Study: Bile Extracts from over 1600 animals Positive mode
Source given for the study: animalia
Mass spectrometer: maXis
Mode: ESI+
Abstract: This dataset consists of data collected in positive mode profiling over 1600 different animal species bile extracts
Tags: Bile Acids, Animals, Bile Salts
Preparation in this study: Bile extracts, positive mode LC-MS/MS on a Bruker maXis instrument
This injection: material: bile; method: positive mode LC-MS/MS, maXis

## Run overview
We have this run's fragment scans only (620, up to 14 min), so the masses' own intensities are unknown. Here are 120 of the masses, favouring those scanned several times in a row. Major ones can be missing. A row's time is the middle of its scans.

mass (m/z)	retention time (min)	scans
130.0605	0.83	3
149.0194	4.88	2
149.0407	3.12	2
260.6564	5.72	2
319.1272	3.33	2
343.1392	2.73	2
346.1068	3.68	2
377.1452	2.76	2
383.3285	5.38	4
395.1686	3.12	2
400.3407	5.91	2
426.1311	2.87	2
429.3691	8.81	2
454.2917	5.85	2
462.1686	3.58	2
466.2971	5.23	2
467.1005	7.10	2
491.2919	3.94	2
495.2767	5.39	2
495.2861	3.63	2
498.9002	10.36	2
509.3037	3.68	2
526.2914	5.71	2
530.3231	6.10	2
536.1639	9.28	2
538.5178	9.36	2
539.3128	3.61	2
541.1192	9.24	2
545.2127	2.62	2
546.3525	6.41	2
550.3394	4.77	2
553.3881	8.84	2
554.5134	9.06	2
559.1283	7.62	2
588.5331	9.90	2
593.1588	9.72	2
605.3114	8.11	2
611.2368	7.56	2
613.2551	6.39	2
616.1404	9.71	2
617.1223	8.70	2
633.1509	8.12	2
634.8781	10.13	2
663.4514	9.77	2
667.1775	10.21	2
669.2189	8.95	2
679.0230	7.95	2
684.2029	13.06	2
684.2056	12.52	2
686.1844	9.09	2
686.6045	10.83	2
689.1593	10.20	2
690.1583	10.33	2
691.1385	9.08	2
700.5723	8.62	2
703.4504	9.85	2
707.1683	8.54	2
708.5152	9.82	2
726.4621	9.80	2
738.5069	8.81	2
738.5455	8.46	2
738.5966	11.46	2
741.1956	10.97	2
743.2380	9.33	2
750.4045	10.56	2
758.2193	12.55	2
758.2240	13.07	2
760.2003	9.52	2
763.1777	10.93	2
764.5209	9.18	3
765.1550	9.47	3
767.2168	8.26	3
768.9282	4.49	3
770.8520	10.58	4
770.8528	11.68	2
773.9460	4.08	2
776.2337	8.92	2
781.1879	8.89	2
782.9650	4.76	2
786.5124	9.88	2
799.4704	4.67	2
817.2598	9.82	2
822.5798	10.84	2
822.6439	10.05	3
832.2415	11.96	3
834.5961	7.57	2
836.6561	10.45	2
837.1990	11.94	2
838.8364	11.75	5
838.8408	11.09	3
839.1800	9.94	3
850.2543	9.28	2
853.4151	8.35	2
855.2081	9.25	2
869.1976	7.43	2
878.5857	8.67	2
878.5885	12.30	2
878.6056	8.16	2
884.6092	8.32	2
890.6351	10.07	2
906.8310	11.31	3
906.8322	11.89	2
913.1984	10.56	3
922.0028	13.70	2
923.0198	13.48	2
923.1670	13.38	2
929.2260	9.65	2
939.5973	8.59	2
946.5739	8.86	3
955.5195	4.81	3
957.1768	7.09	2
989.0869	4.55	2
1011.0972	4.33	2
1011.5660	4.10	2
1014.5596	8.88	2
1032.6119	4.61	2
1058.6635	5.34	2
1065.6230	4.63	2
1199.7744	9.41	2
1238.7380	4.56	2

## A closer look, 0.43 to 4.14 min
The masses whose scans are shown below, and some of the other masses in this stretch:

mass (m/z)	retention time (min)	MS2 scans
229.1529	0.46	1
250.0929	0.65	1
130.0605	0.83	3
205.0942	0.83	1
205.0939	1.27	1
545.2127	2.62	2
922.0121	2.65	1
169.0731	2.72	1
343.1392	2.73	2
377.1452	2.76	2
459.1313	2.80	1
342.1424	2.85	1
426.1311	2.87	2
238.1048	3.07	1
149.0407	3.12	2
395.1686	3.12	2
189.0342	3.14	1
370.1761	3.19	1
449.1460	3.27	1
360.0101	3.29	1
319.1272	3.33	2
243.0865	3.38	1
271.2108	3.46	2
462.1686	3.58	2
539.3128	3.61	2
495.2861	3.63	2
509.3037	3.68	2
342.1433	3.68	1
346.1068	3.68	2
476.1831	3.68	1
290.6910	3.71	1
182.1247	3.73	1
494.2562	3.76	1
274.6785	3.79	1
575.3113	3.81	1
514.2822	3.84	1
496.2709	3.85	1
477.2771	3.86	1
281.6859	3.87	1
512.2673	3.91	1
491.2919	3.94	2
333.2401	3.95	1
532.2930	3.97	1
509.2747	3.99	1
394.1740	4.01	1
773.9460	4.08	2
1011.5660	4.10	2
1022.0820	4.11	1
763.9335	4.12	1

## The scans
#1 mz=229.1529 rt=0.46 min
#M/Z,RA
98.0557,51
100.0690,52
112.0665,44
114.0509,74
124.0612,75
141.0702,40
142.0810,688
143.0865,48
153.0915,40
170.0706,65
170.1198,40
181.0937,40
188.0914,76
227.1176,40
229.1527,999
The ion is C11H21N2O3+. This scan alone may not settle the call.

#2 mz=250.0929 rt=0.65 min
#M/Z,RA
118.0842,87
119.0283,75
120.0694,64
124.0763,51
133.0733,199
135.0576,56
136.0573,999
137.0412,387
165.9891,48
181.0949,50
Best ion formula, uncertain: C10H12N5O3+. This ion alone may not settle the call. Some main peaks are unassigned, so the spectrum may be mixed.

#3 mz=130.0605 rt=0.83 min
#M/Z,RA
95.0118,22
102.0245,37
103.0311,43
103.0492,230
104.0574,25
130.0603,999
Mass differences fit HCN to 103.0492. Small ions: 103.0492 C3H7N2O2+. Tentative formulas, best first: C4H8N3O2+ 0.09. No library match.

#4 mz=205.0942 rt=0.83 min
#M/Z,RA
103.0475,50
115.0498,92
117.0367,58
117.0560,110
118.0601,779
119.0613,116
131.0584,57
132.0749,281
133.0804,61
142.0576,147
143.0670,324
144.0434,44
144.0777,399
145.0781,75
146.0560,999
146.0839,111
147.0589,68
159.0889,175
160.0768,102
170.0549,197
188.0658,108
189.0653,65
Best ion formula, uncertain: C9H14N2NaO2+. This ion alone may not settle the call.

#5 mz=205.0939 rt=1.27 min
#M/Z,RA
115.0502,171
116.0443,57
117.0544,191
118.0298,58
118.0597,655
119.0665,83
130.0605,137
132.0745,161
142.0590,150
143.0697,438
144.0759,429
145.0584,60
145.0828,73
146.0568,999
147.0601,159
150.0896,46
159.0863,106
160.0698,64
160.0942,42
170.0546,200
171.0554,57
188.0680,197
Mass differences fit NH3 to 188.0680. No confident formula. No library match.

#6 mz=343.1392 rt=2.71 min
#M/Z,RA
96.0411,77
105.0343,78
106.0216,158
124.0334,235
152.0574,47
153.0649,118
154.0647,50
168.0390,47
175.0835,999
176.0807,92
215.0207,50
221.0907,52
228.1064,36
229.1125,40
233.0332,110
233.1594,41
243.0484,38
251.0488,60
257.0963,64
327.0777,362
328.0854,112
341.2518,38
[M+H]+ of C17H18N4O4; best candidate, uncertain: 2,5-bis(pyridine-3-carbonylamino)pentanoic acid, O=C(NCCCC(NC(=O)c1cccnc1)C(=O)O)c1cccnc1. This scan alone may not settle the call.
Peak assignments:
- 221.0907: C11H13N2O3+
- 176.0807: C9H10N3O+
- 168.0390: C6H6N3O3+
- 154.0647: C11H8N+
- 153.0649: C7H9N2O2+
- 105.0343: C7H5O+
Ranked candidates for C17H18N4O4 [M+H]+:
- 2,5-bis(pyridine-3-carbonylamino)pentanoic acid, O=C(NCCCC(NC(=O)c1cccnc1)C(=O)O)c1cccnc1: 64%
- something else: 36%

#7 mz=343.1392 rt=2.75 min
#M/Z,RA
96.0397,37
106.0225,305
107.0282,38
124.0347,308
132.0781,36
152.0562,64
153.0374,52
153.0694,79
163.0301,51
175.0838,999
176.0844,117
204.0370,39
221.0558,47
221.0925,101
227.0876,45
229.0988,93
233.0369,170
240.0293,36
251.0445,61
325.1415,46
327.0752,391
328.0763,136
[M+H]+ of C17H18N4O4; best candidate, uncertain: 2,5-bis(pyridine-3-carbonylamino)pentanoic acid, O=C(NCCCC(NC(=O)c1cccnc1)C(=O)O)c1cccnc1. This scan alone may not settle the call.
Peak assignments:
- 229.0988: C13H13N2O2+
- 221.0925: C11H13N2O3+
- 221.0558: C10H9N2O4+
- 153.0694: C12H9+
Ranked candidates for C17H18N4O4 [M+H]+:
- 2,5-bis(pyridine-3-carbonylamino)pentanoic acid, O=C(NCCCC(NC(=O)c1cccnc1)C(=O)O)c1cccnc1: 64%
- something else: 36%

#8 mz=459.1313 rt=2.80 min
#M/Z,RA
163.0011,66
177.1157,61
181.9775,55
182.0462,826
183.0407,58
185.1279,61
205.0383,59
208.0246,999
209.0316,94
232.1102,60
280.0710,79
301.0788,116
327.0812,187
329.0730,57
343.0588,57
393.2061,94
Likely CSc1nc(NC(=O)NC(C(=O)O)C(C)O)c2ncn(C3OC(CO)C(O)C3O)c2n1 (C16H22N6O8S, [M+H]+). Class: Purine nucleosides.
Peak assignments:
- 232.1102: C9H18N3O2S+
- 185.1279: C9H17N2O2+
- 177.1157: C6H17N4S+
Ranked candidates for C16H22N6O8S [M+H]+:
- CSc1nc(NC(=O)NC(C(=O)O)C(C)O)c2ncn(C3OC(CO)C(O)C3O)c2n1: 71%
- something else: 29%

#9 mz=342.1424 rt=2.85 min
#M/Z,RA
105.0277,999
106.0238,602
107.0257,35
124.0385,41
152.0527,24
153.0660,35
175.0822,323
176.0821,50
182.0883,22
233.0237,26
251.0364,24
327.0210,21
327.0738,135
C18H20N3O4+; most likely C18H19N3O4 as [M+H]+. No structure assigned. This scan alone may not settle the call.
Peak assignments:
- 176.0821: C9H10N3O+
- 124.0385: C6H6NO2+
- 105.0277: C2H5N2O3+
Ranked candidates for C18H19N3O4 [M+H]+:
- O=C(NCCCC(NC(=O)c1cccnc1)C(=O)O)c1ccccc1 (in silico): 12%
- O=C(NCCCC(NC(=O)c1ccccc1)C(=O)O)c1cccnc1 (in silico): 10%
- something else: 78%

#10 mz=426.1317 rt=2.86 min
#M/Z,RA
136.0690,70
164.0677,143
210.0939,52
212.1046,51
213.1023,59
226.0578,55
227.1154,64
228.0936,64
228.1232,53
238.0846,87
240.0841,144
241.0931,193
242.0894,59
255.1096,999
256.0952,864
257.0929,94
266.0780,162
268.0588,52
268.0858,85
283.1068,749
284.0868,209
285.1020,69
Tentative formulas, best first: C18H24N3O7S+ 0.16. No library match.

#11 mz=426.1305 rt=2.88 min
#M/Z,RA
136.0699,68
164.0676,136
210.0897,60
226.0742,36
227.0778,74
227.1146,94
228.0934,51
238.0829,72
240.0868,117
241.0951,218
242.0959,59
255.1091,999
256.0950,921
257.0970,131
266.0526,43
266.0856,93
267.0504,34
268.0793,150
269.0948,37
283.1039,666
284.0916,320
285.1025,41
Tentative formulas, best first: C18H24N3O7S+ 0.42; C20H25ClNO7+ 0.35; C21H20N3O7+ 0.09. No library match.

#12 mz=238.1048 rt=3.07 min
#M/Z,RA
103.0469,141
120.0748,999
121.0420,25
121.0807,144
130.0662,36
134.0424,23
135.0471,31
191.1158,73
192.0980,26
The ion is C12H16NO4+. This scan alone may not settle the call. Some main peaks are unassigned, so the spectrum may be mixed.

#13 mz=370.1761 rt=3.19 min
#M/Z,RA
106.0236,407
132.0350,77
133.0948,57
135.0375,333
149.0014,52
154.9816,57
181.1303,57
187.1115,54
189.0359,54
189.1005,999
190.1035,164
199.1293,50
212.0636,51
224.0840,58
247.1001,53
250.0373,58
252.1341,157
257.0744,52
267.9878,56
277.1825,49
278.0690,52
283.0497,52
C20H24N3O4+; most likely C20H23N3O4 as [M+H]+. No structure assigned. This scan alone may not settle the call.
Peak assignments:
- 252.1341: C12H18N3O3+
- 189.1005: C11H13N2O+
- 187.1115: C13H15O+

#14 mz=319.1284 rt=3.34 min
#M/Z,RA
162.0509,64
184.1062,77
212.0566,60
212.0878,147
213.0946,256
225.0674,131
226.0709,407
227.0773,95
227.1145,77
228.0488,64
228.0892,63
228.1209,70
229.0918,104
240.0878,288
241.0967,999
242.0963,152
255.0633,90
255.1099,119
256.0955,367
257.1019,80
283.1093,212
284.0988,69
C16H19N2O5+; most likely C16H18N2O5 as [M+H]+. No structure assigned.
Peak assignments:
- 283.1093: C16H15N2O3+ loss of 2 H2O
- 256.0955: C15H14NO3+ loss of CH5NO2
- 255.0633: C15H11O4+
- 241.0967: C14H13N2O2+ loss of C2H6O3
- 240.0878: C11H14NO5+ loss of C5H5N
- 226.0709: C10H12NO5+ loss of C6H7N
- 225.0674: C13H9N2O2+
- 212.0566: C9H10NO5+
Ranked candidates for C16H18N2O5 [M+H]+:
- C=CC1=C(C)C(O)(C=C2NC(=O)C(CCC(=O)O)=C2C)NC1=O: 9%
- C=CC1=C(C)C(=O)NC1(O)C=C1NC(=O)C(CCC(=O)O)=C1C: 8%
- C=CC1=C(C)C(=O)NC1=CC1(O)NC(=O)C(CCC(=O)O)=C1C: 5%
- something else: 78%

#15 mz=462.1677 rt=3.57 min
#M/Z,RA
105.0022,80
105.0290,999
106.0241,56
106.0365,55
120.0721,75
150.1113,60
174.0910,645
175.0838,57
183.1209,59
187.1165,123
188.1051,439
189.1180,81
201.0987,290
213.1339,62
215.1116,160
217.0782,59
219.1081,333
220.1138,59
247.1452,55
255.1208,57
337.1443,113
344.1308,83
Small ions: 150.1113 C6H16NO3+. Tentative formulas, best first: C22H28N3O6S+ 0.20. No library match.

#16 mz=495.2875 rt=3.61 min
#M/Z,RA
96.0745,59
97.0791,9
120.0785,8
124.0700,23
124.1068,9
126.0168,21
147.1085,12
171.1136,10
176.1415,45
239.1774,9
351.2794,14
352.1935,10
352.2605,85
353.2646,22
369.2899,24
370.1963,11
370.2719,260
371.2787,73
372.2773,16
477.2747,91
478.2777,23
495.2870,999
Best ion formula, uncertain: C26H43N2O5S+. This ion alone may not settle the call.
Peak assignments:
- 495.2870: C26H43N2O5S+ precursor
- 477.2747: C26H41N2O4S+ loss of H2O
- 370.2719: C24H36NO2+
- 176.1415: C12H18N+
- 171.1136: C8H15N2O2+

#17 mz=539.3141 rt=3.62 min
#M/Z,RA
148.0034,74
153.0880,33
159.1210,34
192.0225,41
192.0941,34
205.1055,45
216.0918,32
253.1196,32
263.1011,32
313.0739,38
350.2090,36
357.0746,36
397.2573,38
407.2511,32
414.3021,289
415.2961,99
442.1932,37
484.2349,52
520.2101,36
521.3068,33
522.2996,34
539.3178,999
Mass differences fit H2O to 521.3068. Tentative formulas, best first: C28H47N2O6S+ 0.21. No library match.

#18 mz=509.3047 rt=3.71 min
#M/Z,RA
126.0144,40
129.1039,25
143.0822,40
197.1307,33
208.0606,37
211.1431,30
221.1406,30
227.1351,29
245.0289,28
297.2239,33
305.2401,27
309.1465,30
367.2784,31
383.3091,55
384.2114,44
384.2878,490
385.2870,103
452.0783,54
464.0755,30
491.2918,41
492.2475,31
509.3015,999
Tentative formulas, best first: C27H45N2O5S+ 0.15. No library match.

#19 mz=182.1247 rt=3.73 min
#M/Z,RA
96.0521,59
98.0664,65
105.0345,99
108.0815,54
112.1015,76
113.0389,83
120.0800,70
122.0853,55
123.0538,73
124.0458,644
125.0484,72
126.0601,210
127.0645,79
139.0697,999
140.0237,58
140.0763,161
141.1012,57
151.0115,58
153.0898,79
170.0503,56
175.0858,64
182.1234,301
No confident formula. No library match.

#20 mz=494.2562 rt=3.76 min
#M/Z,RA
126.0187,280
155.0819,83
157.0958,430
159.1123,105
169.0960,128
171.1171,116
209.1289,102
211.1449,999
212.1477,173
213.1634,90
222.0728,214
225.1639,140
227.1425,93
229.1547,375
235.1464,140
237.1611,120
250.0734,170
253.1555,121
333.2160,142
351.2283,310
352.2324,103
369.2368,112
Best ion formula, uncertain: C26H40NO6S+. This scan alone may not settle the call. Some main peaks are unassigned, so the spectrum may be mixed.

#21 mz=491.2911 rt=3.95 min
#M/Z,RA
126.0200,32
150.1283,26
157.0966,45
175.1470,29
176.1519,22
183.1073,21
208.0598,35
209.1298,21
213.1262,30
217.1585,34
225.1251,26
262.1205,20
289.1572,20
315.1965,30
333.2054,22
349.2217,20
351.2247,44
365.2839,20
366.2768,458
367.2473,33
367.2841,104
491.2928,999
Small ions: 150.1283 C10H16N+. Tentative formulas, best first: C27H43N2O4S+ 0.08. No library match.

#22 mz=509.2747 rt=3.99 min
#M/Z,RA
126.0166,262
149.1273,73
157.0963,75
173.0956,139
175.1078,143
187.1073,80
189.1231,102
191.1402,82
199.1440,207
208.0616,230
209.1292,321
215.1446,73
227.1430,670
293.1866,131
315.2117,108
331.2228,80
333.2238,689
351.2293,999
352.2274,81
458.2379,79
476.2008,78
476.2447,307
Best ion formula, uncertain: C27H41O9+.
Peak assignments:
- 351.2293: C24H31O2+
- 315.2117: C24H27+
- 227.1430: C16H19O+
- 215.1446: C15H19O+
- 173.0956: C12H13O+

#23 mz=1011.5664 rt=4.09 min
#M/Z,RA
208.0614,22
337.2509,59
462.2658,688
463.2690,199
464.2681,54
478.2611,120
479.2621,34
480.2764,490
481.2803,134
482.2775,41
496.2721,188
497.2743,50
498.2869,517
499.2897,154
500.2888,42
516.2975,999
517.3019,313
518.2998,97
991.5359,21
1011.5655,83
Best ion formula, uncertain: C54H84NaO16+. This ion alone may not settle the call.

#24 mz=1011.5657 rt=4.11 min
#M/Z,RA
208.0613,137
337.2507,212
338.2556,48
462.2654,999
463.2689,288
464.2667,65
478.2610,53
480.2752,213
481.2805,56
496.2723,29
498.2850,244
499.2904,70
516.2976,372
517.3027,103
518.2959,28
Best ion formula, uncertain: C54H84NaO16+. This ion alone may not settle the call.

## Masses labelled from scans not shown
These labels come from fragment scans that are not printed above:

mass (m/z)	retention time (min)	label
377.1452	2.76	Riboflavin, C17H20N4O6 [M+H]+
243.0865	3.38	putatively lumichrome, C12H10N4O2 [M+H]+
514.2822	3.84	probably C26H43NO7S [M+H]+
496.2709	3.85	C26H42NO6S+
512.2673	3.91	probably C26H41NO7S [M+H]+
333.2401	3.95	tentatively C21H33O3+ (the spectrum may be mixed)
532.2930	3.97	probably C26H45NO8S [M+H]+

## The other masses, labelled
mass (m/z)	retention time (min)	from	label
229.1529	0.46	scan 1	probably C11H21N2O3+
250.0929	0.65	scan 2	tentatively C10H12N5O3+ (the spectrum may be mixed)
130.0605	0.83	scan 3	unlabelled
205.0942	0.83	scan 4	tentatively C9H14N2NaO2+
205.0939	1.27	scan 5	unlabelled
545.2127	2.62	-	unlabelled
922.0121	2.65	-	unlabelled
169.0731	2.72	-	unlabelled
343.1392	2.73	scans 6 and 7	tentatively 2,5-bis(pyridine-3-carbonylamino)pentanoic acid, C17H18N4O4 [M+H]+
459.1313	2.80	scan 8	likely CSc1nc(NC(=O)NC(C(=O)O)C(C)O)c2ncn(C3OC(CO)C(O)C3O)c2n1, C16H22N6O8S [M+H]+
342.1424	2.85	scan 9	probably C18H19N3O4 [M+H]+
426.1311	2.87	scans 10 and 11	unlabelled
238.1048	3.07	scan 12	probably C12H16NO4+ (the spectrum may be mixed)
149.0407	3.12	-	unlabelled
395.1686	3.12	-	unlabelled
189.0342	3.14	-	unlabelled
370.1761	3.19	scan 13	probably C20H23N3O4 [M+H]+
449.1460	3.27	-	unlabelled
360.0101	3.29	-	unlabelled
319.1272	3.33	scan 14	probably C16H18N2O5 [M+H]+
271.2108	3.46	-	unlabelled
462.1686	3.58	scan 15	unlabelled
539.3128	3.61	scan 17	unlabelled
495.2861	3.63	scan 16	tentatively C26H43N2O5S+
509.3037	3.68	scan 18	unlabelled
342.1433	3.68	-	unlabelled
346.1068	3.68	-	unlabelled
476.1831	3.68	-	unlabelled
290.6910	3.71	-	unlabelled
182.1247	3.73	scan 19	unlabelled
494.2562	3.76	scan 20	tentatively C26H40NO6S+ (the spectrum may be mixed)
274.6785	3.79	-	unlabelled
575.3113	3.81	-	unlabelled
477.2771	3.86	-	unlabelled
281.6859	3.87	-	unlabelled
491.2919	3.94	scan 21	unlabelled
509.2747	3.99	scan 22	tentatively C27H41O9+
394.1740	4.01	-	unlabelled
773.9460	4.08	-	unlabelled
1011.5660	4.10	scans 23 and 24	tentatively C54H84NaO16+
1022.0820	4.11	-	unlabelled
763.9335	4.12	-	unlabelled